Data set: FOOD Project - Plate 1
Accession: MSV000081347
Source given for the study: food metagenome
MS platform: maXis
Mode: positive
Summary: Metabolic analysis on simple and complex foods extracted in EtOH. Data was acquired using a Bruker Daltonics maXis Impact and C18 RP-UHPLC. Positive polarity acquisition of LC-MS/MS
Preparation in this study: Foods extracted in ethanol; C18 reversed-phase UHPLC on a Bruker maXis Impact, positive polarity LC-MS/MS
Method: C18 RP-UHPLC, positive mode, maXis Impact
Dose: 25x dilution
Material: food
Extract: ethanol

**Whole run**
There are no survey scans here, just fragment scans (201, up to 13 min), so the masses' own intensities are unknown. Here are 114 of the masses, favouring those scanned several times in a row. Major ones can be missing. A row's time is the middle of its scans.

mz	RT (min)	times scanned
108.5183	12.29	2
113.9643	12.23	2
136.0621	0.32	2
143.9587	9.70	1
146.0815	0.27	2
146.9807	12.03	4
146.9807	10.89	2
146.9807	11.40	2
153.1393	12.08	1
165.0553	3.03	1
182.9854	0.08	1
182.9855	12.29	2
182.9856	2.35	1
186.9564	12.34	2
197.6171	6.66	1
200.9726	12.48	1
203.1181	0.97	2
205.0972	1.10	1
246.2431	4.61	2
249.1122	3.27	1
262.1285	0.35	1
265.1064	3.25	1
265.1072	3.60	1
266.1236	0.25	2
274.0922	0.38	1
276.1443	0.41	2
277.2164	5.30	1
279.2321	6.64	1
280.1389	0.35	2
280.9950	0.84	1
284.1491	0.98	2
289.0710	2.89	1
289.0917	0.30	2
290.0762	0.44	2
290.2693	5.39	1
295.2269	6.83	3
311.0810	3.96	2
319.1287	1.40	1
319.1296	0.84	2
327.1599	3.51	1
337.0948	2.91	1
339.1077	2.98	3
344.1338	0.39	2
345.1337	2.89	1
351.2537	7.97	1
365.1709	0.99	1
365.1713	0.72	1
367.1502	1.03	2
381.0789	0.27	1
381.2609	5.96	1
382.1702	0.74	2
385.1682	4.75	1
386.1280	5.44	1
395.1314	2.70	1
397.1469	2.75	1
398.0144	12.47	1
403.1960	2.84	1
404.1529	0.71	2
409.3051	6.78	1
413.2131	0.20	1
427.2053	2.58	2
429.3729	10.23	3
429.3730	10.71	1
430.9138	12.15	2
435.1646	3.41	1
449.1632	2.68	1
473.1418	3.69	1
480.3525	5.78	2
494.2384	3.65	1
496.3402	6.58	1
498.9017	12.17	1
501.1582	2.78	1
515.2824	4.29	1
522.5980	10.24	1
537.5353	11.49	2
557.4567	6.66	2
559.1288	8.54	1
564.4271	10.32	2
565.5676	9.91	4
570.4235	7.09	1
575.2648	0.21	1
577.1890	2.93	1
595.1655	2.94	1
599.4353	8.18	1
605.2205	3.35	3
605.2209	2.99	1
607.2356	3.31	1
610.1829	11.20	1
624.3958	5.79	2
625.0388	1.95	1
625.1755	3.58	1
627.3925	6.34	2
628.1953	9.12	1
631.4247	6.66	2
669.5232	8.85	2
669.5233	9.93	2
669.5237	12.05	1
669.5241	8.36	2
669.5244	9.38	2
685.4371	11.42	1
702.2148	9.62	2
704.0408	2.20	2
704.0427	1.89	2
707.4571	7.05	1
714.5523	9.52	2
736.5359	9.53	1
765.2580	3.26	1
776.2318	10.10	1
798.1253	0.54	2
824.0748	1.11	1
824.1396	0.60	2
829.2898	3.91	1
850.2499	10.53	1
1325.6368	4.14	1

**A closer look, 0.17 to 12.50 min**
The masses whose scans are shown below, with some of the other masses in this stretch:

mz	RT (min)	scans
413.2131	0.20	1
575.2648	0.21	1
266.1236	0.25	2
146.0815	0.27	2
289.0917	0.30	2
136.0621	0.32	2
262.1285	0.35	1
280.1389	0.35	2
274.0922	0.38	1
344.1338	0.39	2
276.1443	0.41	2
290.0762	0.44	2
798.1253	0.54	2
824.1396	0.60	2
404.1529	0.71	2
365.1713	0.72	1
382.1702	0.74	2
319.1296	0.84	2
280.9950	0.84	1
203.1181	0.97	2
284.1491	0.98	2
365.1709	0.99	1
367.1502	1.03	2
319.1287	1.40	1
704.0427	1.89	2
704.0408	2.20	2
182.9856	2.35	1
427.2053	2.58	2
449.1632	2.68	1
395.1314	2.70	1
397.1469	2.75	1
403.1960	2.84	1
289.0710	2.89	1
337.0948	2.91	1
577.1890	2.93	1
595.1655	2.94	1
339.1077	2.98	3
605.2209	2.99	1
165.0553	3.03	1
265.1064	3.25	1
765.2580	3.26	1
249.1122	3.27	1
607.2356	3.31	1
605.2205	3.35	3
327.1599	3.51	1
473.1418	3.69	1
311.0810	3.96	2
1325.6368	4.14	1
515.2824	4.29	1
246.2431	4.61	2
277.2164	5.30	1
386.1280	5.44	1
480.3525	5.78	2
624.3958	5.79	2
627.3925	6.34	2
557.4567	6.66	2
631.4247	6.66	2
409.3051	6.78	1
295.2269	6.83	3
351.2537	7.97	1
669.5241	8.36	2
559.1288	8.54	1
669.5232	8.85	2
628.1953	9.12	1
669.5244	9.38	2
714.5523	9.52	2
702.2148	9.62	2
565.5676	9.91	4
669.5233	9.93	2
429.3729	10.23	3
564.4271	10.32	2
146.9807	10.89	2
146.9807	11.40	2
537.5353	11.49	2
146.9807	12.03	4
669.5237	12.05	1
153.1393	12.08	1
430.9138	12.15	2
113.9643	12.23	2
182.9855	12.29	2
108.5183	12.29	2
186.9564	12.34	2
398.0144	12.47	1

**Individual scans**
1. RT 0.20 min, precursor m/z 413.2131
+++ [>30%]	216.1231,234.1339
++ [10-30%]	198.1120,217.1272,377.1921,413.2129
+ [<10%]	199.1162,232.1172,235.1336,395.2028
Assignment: C16H33N2O10+; most likely C16H32N2O10 as [M+H]+. No structure assigned. (p = 0.95).
Fragment ions: 413.2129 C16H33N2O10+ precursor; 395.2028 C16H31N2O9+ (loss of H2O); 377.1921 C16H29N2O8+ (loss of 2 H2O); 234.1339 C10H20NO5+ (loss of C6H13NO5); 216.1231 C10H18NO4+ (loss of C6H15NO6)
Ranked candidates for C16H32N2O10 [M+H]+: O=C(CNCCCCNCC(=O)C(O)C(O)C(O)CO)C(O)C(O)C(O)CO (in silico), p=0.06; OC1COC(O)(CNCCCCNCC2(O)OCC(O)C(O)C2O)C(O)C1O (in silico), p=0.05; something else, p=0.89

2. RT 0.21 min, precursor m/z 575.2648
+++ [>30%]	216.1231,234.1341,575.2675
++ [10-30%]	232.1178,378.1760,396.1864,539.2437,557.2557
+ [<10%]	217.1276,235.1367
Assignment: Best formula C25H32F2N10O4 as [M+H]+; not identified further.
Fragment ions: 575.2675 C25H33F2N10O4+ precursor; 557.2557 C25H31F2N10O3+ (loss of H2O); 539.2437 C25H30FN9O4+•; 396.1864 C18H24F2N5O3+ (loss of C7H9N5O); 378.1760 C18H22F2N5O2+ (loss of C7H11N5O2)

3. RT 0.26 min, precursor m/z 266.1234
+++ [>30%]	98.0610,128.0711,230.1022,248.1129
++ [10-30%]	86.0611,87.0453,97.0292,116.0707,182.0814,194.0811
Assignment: C10H20NO7+; most likely C10H19NO7 as [M+H]+. No structure assigned. (p = 0.97).
Fragment ions: 230.1022 C10H16NO5+ (loss of 2 H2O); 194.0811 C10H12NO3+; 182.0814 C9H12NO3+; 128.0711 C6H10NO2+ (loss of C4H10O5); 116.0707 C5H10NO2+ (loss of C5H10O5); 98.0610 C5H8NO+ (loss of C5H12O6); 97.0292 C5H5O2+; 87.0453 C4H7O2+ (loss of C6H13NO5); 86.0611 C4H8NO+ (loss of C6H12O6)
Ranked candidates for C10H19NO7 [M+H]+: 1-[(3-carboxypropyl)amino]-1-deoxy-fructofuranose, O=C(O)CCCNCC1(O)OC(CO)C(O)C1O, p=0.30; O=C(O)CCCNCC1(O)OCC(O)C(O)C1O, p=0.09; O=C(O)CCCNC1C(O)OC(CO)C(O)C1O, p=0.06; O=C(O)CCCNCC(=O)C(O)C(O)C(O)CO, p=0.04; O=C(O)CCCNCC1OC(O)(CO)C(O)C1O, p=0.03; something else, p=0.48

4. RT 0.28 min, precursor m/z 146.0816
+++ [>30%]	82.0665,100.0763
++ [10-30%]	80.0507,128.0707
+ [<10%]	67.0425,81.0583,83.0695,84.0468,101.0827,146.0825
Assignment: Precursor loses H2O to 128.0707, CH2O2 to 100.0763, CH2O2 + H2O to 82.0665. Small ions: 100.0763 C5H10NO+. No formula scored well. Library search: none.

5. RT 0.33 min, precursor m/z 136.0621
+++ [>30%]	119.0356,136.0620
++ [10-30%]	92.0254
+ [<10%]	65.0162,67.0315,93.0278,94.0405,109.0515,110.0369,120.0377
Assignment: Adenine, C5H5N5, [M+H]+, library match (level 2). SMILES Nc1ncnc2[nH]cnc12.
Fragment ions: 136.0620 C5H6N5+ precursor; 119.0356 C5H3N4+ (loss of NH3); 109.0515 C4H5N4+ (loss of HCN); 94.0405 C4H4N3+ (loss of CH2N2); 92.0254 C4H2N3+ (loss of CH4N2)

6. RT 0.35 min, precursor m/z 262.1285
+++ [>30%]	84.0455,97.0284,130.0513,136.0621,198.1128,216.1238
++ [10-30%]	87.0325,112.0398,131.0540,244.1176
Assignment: The ion is C11H20NO6+. (p = 0.99).
Fragment ions: 216.1238 C10H18NO4+ (loss of CH2O2); 198.1128 C10H16NO3+ (loss of CH2O2 + H2O); 130.0513 C5H8NO3+ (loss of C6H12O3); 112.0398 C5H6NO2+ (loss of C6H14O4); 97.0284 C5H5O2+ (loss of C6H15NO4); 84.0455 C4H6NO+ (loss of C7H14O5)
Ranked candidates for C11H21NO7 [M+H-H2O]+: CC(C)C(NCC(=O)C(O)C(O)C(O)CO)C(=O)O, p=0.14; N-(1-deoxy-fructopyranos-1-yl)-valine betaine, CC(C)C(NCC1(O)OCC(O)C(O)C1O)C(=O)O, p=0.08; N-(1-Deoxy-1-fructosyl)valine, CC(C)C(NCC1(O)OC(CO)C(O)C1O)C(=O)O, p=0.07; something else, p=0.71

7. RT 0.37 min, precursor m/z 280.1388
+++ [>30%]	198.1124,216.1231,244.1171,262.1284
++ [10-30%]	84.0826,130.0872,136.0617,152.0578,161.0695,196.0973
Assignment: C11H22NO7+; most likely C11H21NO7 as [M+H]+. No structure assigned. This scan alone may not settle the call. (p = 0.92).
Fragment ions: 216.1231 C10H18NO4+ (loss of CH2O2 + H2O); 198.1124 C10H16NO3+; 196.0973 C10H14NO3+; 136.0617 C4H10NO4+ (loss of C7H12O3); 130.0872 C6H12NO2+ (loss of C5H10O5)
Ranked candidates for C11H21NO7 [M+H]+: N-(1-Deoxy-1-fructosyl)valine, CC(C)C(NCC1(O)OC(CO)C(O)C1O)C(=O)O, p=0.07; CC(C)C(NCC(=O)C(O)C(O)C(O)CO)C(=O)O, p=0.06; N-(1-deoxy-fructopyranos-1-yl)-valine betaine, CC(C)C(NCC1(O)OCC(O)C(O)C1O)C(=O)O, p=0.05; something else, p=0.82

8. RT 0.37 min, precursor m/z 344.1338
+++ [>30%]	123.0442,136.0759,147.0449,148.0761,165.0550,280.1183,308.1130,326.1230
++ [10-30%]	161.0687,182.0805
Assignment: [M+H]+ of C15H21NO8; probably N-Fructosyl tyrosine, O=C(O)C(Cc1ccc(O)cc1)NCC1(O)OC(CO)C(O)C1O or a near isomer. (p = 0.81).
Fragment ions: 308.1130 C15H18NO6+ (loss of 2 H2O); 280.1183 C14H18NO5+ (loss of CH2O2 + H2O); 165.0550 C9H9O3+ (loss of C6H13NO5); 148.0761 C9H10NO+ (loss of C6H12O7); 147.0449 C9H7O2+ (loss of C6H15NO6); 136.0759 C8H10NO+; 123.0442 C7H7O2+
Ranked candidates for C15H21NO8 [M+H]+: N-(1-deoxy-fructopyranos-1-yl)-tyrosine betaine, O=C(O)C(Cc1ccc(O)cc1)NCC1(O)OCC(O)C(O)C1O, p=0.16; N-Fructosyl tyrosine, O=C(O)C(Cc1ccc(O)cc1)NCC1(O)OC(CO)C(O)C1O, p=0.16; O=C(O)C(Cc1ccc(O)cc1)NCC(=O)C(O)C(O)C(O)CO, p=0.04; something else, p=0.64

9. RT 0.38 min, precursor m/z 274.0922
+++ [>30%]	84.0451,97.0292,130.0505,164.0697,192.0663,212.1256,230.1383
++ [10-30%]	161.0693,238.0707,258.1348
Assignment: The ion is C11H16NO7+. This scan alone may not settle the call. (p = 0.94).
Fragment ions: 192.0663 C10H10NO3+; 130.0505 C5H8NO3+ (loss of C6H8O4); 97.0292 C5H5O2+ (loss of C6H11NO5); 84.0451 C4H6NO+ (loss of C7H10O6)
Ranked candidates for C11H17NO8 [M+H-H2O]+: O=C(O)C1CCC(=O)N1CC1(O)OCC(O)C(O)C1O, p=0.07; N-Fructosyl pyroglutamate, O=C(O)C1CCC(=O)N1CC1(O)OC(CO)C(O)C1O, p=0.06; something else, p=0.87

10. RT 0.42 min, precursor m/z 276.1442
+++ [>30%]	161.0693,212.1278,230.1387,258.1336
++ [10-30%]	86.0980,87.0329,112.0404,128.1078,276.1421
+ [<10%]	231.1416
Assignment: The ion is C12H22NO6+. (p = 1.00). Class: Carboxylic acids and derivatives.
Fragment ions: 276.1421 C12H22NO6+ precursor; 258.1336 C12H20NO5+ (loss of H2O); 230.1387 C11H20NO4+ (loss of CH2O2); 128.1078 C7H14NO+ (loss of C5H8O5); 112.0404 C5H6NO2+ (loss of C7H16O4)
Ranked candidates for C12H23NO7 [M+H-H2O]+: CC(C)CC(NCC(=O)C(O)C(O)C(O)CO)C(=O)O, p=0.18; CC(C)CC(NC(C=O)C(O)C(O)C(O)CO)C(=O)O, p=0.16; something else, p=0.66

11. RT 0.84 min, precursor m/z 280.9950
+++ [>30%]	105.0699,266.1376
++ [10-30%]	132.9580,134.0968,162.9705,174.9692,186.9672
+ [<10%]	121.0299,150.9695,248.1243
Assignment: No formula scored well. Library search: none.

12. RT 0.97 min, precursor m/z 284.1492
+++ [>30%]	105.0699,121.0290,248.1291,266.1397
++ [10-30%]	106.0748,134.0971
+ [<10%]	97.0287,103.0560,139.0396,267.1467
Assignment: C14H22NO5+; most likely C14H21NO5 as [M+H]+. No structure assigned. (p = 0.96).
Fragment ions: 266.1397 C14H20NO4+ (loss of H2O); 248.1291 C14H18NO3+ (loss of 2 H2O); 139.0396 C7H7O3+ (loss of C7H15NO2); 134.0971 C9H12N+ (loss of C5H10O5); 121.0290 C7H5O2+ (loss of C7H17NO3); 105.0699 C8H9+ (loss of C6H13NO5); 97.0287 C5H5O2+ (loss of C9H17NO3)
Ranked candidates for C14H21NO5 [M+H]+: 3,4,5,6-tetrahydroxy-2-(2-phenylethylamino)hexanal, O=CC(NCCc1ccccc1)C(O)C(O)C(O)CO, p=0.14; OCC1OC(O)(CNCCc2ccccc2)C(O)C1O (in silico), p=0.05; OC1COC(O)(CNCCc2ccccc2)C(O)C1O (in silico), p=0.05; OCC1(O)OC(CNCCc2ccccc2)C(O)C1O, p=0.03; something else, p=0.73

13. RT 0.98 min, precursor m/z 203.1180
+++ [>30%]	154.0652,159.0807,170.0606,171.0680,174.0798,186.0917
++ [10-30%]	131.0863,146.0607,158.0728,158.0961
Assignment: C12H15N2O+; most likely C12H14N2O as [M+H]+. No structure assigned. (p = 0.88).
Fragment ions: 186.0917 C12H12NO+ (loss of NH3); 174.0798 C10H10N2O+•; 171.0680 C11H9NO+•; 159.0807 C11H11O+ (loss of CH4N2); 158.0961 C11H12N+ (loss of CH3NO); 158.0728 C11H10O+•; 154.0652 C11H8N+; 146.0607 C9H8NO+ (loss of C3H7N); 131.0863 C10H11+ (loss of C2H4N2O)

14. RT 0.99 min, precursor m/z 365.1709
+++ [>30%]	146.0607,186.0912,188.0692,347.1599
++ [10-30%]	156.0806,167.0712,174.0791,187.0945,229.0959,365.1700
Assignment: Best ion formula, uncertain: C18H25N2O6+. (p = 0.67).
Fragment ions: 365.1700 C18H25N2O6+ precursor; 229.0959 C10H15NO5+•; 186.0912 C12H12NO+ (loss of C6H13NO5); 174.0791 C10H10N2O+•; 167.0712 C9H11O3+ (loss of C9H14N2O3); 156.0806 C11H10N+; 146.0607 C9H8NO+

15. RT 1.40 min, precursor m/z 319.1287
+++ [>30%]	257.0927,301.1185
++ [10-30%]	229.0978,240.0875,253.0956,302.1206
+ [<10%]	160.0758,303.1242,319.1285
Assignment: C16H19N2O5+; most likely C16H18N2O5 as [M+H]+. No structure assigned. (p = 0.84).
Fragment ions: 319.1285 C16H19N2O5+ precursor; 301.1185 C16H17N2O4+ (loss of H2O); 257.0927 C14H13N2O3+ (loss of C2H6O2); 253.0956 C12H15NO5+•; 240.0875 C11H14NO5+ (loss of C5H5N); 229.0978 C13H13N2O2+ (loss of C3H6O3); 160.0758 C10H10NO+ (loss of C6H9NO4)

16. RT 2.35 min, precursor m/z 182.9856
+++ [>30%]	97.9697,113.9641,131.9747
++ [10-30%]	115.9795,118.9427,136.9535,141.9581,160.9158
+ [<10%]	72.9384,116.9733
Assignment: Reads as inorganic or metal-containing ion. (p = 0.80)

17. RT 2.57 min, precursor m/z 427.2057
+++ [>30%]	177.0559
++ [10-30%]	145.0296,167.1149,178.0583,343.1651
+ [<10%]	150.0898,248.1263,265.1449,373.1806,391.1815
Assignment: C20H31N2O8+; most likely C20H30N2O8 as [M+H]+. No structure assigned. (p = 0.94).
Fragment ions: 343.1651 C16H25NO7+•; 265.1449 C15H21O4+ (loss of C5H10N2O4); 177.0559 C10H9O3+; 145.0296 C9H5O2+
Ranked candidates for C20H30N2O8 [M+H]+: COc1cc(C=CC(=O)NCCCCNCC(=O)C(O)C(O)C(O)CO)ccc1O (in silico), p=0.21; something else, p=0.79

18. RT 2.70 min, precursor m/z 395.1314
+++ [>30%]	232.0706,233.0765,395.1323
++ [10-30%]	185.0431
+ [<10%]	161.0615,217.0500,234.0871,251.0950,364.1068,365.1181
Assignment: Best ion formula, uncertain: C15H19N6O7+. This ion alone may not settle the call. (p = 0.52)

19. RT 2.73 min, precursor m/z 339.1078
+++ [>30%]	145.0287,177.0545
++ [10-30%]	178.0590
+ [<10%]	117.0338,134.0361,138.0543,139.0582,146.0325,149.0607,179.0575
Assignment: The ion is C16H19O8+. (p = 0.99). Class: Cinnamic acids and derivatives.
Fragment ions: 177.0545 C10H9O3+ (loss of C6H10O5); 149.0607 C9H9O2+ (loss of C7H10O6); 145.0287 C9H5O2+ (loss of C7H14O6); 117.0338 C8H5O+

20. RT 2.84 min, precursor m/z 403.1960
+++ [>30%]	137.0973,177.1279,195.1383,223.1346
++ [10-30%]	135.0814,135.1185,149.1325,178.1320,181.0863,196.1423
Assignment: C19H31O9+; most likely C19H30O9 as [M+H]+. No structure assigned. (p = 0.94).
Fragment ions: 223.1346 C13H19O3+ (loss of C6H12O6); 195.1383 C12H19O2+; 181.0863 C10H13O3+; 177.1279 C12H17O+; 149.1325 C11H17+; 137.0973 C9H13O+; 135.0814 C9H11O+

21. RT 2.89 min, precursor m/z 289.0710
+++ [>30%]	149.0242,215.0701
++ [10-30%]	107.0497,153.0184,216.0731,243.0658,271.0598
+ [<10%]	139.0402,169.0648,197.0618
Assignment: [M+H]+ of C15H12O6, probably Dihydrokaempferol, O=C1c2c(O)cc(O)cc2OC(c2ccc(O)cc2)C1O. (p = 0.71).
Fragment ions: 243.0658 C14H11O4+ (loss of CH2O2); 215.0701 C13H11O3+ (loss of C2H2O3); 169.0648 C12H9O+ (loss of C3H4O5); 153.0184 C7H5O4+ (loss of C8H8O2); 149.0242 C8H5O3+ (loss of C7H8O3); 139.0402 C7H7O3+ (loss of C8H6O3); 107.0497 C7H7O+ (loss of C8H6O5)
Ranked candidates for C15H12O6 [M+H]+: Dihydrokaempferol, O=C1c2c(O)cc(O)cc2OC(c2ccc(O)cc2)C1O, p=0.71; something else, p=0.29

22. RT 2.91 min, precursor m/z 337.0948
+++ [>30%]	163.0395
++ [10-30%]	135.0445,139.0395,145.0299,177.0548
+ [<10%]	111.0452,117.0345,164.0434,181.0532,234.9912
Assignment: Small ions: 139.0395 C7H7O3+. Tentative formulas, best first: C15H18N2O5P+ 0.14. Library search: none.

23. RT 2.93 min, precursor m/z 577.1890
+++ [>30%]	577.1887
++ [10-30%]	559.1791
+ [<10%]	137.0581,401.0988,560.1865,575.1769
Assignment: Best ion formula, uncertain: C26H34NaO13+. This scan alone may not settle the call. (p = 0.85).
Fragment ions: 577.1887 C26H34NaO13+ precursor; 560.1865 C26H33NaO12+•; 559.1791 C26H32NaO12+ (loss of H2O); 137.0581 C6H10NaO2+

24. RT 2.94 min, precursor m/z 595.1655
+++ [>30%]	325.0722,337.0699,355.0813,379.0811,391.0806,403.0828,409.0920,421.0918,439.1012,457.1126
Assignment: The ion is C27H31O15+.

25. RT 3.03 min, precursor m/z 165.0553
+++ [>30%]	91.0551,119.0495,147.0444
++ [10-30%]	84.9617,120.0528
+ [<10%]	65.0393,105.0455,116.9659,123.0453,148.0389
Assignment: The ion is C9H9O3+. (p = 1.00).
Fragment ions: 147.0444 C9H7O2+ (loss of H2O); 123.0453 C7H7O2+ (loss of C2H2O); 119.0495 C8H7O+ (loss of CH2O2); 91.0551 C7H7+ (loss of C2H2O3); 65.0393 C5H5+ (loss of C4H4O3)

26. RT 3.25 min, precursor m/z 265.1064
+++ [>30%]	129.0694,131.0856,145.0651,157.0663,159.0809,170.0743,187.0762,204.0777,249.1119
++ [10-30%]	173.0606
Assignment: Small ions: 131.0856 C10H11+. No formula scored well. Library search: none.

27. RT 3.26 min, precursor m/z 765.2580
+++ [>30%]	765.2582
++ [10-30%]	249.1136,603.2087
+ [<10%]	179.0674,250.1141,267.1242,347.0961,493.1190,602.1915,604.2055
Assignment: [M+Na]+ of C34H46O18; probably Eleutheroside E, COc1cc(C2OCC3C(c4cc(OC)c(OC5OC(CO)C(O)C(O)C5O)c(OC)c4)OCC23)cc(OC)c1OC1OC(CO)C(O)C(O)C1O or a near isomer. (p = 0.74).
Fragment ions: 765.2582 C34H46NaO18+ precursor; 347.0961 C12H20NaO10+; 267.1242 C14H19O5+; 249.1136 C14H17O4+

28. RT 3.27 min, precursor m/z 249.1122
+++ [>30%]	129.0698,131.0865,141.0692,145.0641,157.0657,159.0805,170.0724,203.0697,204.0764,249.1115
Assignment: Best ion formula, uncertain: C14H17O4+. This spectrum alone may not be enough to confirm it.

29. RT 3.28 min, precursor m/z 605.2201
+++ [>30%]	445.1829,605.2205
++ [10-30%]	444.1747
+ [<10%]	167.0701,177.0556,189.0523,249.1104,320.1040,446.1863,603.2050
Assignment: The ion is C28H38NaO13+.

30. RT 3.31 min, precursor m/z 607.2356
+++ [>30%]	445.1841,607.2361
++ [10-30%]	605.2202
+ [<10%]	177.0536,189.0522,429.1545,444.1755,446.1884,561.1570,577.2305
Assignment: Tentatively COc1cc(CC(CO)C(CO)Cc2cc(OC)c(OC3OC(CO)C(O)C(O)C3O)c(OC)c2)cc(OC)c1O or a related isomer (C28H40O13, [M+Na]+). (p = 0.51).
Fragment ions: 607.2361 C28H40NaO13+ precursor; 445.1841 C22H30NaO8+ (loss of C6H10O5); 444.1755 C22H29NaO8+•; 429.1545 C21H26NaO8+ (loss of C7H14O5); 189.0522 C9H10NaO3+; 177.0536 C8H10NaO3+
Ranked candidates for C28H40O13 [M+Na]+: COc1cc(CC(CO)C(CO)Cc2cc(OC)c(OC3OC(CO)C(O)C(O)C3O)c(OC)c2)cc(OC)c1O, p=0.41; COc1cc(CC(CO)C(COC2OC(CO)C(O)C(O)C2O)Cc2cc(OC)c(O)c(OC)c2)cc(OC)c1O, p=0.18; COCC(Cc1cc(OC)c(O)c(OC)c1)C(COC1OC(CO)C(O)C(O)C1O)Cc1cc(O)c(O)c(OC)c1, p=0.03; something else, p=0.38

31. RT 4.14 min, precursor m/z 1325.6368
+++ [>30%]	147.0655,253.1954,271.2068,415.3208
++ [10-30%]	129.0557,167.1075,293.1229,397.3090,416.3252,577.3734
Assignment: C62H101O30+; most likely C62H100O30 as [M+H]+. No structure assigned. (p = 0.76).
Fragment ions: 415.3208 C27H43O3+; 271.2068 C19H27O+; 253.1954 C19H25+; 167.1075 C10H15O2+; 147.0655 C6H11O4+; 129.0557 C6H9O3+
Ranked candidates for C62H100O30 [M+H]+: CC1CCC2(OC1)OC1CC3C4CC=C5CC(OC6OC(CO)C(OC7OC(CO)C(O)C(O)C7OC7OC(CO)C(OC8OC(C)C(OC9OC(C)C(O)C(O)C9O)C(O)C8O)C(OC8OCC(O)C(O)C8O)C7O)C(O)C6O)CCC5(C)C4CCC3(C)C1C2C, p=0.12; CC1CCC2(OC1)OC1CC3C4CC=C5CC(OC6OC(CO)C(OC7OC(CO)C(O)C(OC8OCC(O)C(O)C8O)C7OC7OC(CO)C(OC8OC(C)C(OC9OC(C)C(O)C(O)C9O)C(O)C8O)C(O)C7O)C(O)C6O)CCC5(C)C4CCC3(C)C1C2C, p=0.07; something else, p=0.81

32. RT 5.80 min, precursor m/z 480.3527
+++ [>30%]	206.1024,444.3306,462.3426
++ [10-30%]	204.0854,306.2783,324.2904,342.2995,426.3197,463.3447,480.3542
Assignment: Precursor loses H2O to 462.3426. No formula scored well. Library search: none.

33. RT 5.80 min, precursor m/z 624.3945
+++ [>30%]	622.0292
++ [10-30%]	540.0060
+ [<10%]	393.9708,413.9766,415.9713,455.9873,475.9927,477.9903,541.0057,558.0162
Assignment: Best ion formula, uncertain: C28H59NNaO12+. This ion alone may not settle the call. Much of the strong signal is not assigned to this ion.

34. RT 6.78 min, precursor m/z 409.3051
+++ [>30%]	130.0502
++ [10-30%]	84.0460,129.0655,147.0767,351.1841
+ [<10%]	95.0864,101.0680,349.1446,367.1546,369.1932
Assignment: Small ions: 147.0767 C5H11N2O3+, 130.0502 C5H8NO3+, 95.0864 C7H11+. No formula scored well. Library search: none.

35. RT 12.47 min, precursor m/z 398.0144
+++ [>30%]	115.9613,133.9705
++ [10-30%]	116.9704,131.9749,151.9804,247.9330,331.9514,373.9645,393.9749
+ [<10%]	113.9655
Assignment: Reads as inorganic or metal-containing ion. (p = 0.80)

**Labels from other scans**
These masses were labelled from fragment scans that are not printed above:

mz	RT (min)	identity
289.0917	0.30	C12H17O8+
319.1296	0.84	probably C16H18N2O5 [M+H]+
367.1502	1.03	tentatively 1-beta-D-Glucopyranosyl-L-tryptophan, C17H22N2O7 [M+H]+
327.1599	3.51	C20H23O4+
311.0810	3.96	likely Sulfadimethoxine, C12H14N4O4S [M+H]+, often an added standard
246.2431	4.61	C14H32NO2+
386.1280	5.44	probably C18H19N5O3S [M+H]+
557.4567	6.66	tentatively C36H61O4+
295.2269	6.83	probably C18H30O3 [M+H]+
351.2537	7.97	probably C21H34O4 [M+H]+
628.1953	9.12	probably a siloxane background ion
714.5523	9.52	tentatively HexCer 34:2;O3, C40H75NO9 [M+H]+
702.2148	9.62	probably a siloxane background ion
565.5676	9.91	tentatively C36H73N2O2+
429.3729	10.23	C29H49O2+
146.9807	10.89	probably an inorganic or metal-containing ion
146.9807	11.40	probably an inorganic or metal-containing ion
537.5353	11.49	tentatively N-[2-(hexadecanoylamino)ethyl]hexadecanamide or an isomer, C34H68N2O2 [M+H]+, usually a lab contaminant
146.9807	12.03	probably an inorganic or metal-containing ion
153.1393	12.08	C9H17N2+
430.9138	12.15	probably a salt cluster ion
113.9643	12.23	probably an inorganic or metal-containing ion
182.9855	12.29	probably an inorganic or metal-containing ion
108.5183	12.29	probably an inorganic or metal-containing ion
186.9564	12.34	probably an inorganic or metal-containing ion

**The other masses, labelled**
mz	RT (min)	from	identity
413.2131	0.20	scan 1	probably C16H32N2O10 [M+H]+
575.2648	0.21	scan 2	probably C25H32F2N10O4 [M+H]+
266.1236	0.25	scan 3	probably C10H19NO7 [M+H]+
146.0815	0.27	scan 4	no label
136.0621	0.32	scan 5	putatively Adenine, C5H5N5 [M+H]+
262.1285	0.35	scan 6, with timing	probably [M+H-H2O]+ of the molecule that gives 280.1389 (C11H21NO7)
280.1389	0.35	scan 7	probably C11H21NO7 [M+H]+
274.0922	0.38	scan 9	probably C11H16NO7+
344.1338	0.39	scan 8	likely N-Fructosyl tyrosine or an isomer, C15H21NO8 [M+H]+
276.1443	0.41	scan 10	C12H22NO6+
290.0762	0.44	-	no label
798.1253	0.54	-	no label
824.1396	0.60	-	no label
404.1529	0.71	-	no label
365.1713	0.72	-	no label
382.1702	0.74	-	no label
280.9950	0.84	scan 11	no label
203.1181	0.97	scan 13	probably C12H14N2O [M+H]+
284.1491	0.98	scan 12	probably C14H21NO5 [M+H]+
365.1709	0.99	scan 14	tentatively C18H25N2O6+
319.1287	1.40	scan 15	probably C16H18N2O5 [M+H]+
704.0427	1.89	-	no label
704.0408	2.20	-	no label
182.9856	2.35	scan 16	probably an inorganic or metal-containing ion
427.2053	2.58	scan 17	probably C20H30N2O8 [M+H]+
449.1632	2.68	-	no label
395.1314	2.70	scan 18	tentatively C15H19N6O7+
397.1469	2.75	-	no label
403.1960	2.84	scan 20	probably C19H30O9 [M+H]+
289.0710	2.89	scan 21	likely Dihydrokaempferol, C15H12O6 [M+H]+
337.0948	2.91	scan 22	no label
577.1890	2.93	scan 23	tentatively C26H34NaO13+
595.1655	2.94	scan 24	probably C27H31O15+
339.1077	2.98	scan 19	C16H19O8+
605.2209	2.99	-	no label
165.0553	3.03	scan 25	C9H9O3+
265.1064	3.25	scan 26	no label
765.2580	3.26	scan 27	likely Eleutheroside E or an isomer, C34H46O18 [M+Na]+
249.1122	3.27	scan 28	tentatively C14H17O4+
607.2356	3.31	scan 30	tentatively COc1cc(CC(CO)C(CO)Cc2cc(OC)c(OC3OC(CO)C(O)C(O)C3O)c(OC)c2)cc(OC)c1O or an isomer, C28H40O13 [M+Na]+
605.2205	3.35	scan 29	probably C28H38NaO13+
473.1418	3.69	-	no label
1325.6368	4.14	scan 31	probably C62H100O30 [M+H]+
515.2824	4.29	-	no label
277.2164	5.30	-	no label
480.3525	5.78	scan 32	no label
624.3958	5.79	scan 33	tentatively C28H59NNaO12+ (the spectrum may be mixed)
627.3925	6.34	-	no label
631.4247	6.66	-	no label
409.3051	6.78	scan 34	no label
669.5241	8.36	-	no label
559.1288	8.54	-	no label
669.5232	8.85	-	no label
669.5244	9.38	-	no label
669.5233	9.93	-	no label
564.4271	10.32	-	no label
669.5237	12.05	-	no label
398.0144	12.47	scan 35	probably an inorganic or metal-containing ion

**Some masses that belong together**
- At 0.35 min, 2 masses probably come from one molecule, C11H21NO7: 280.1389 [M+H]+ and 262.1285 [M+H-H2O]+.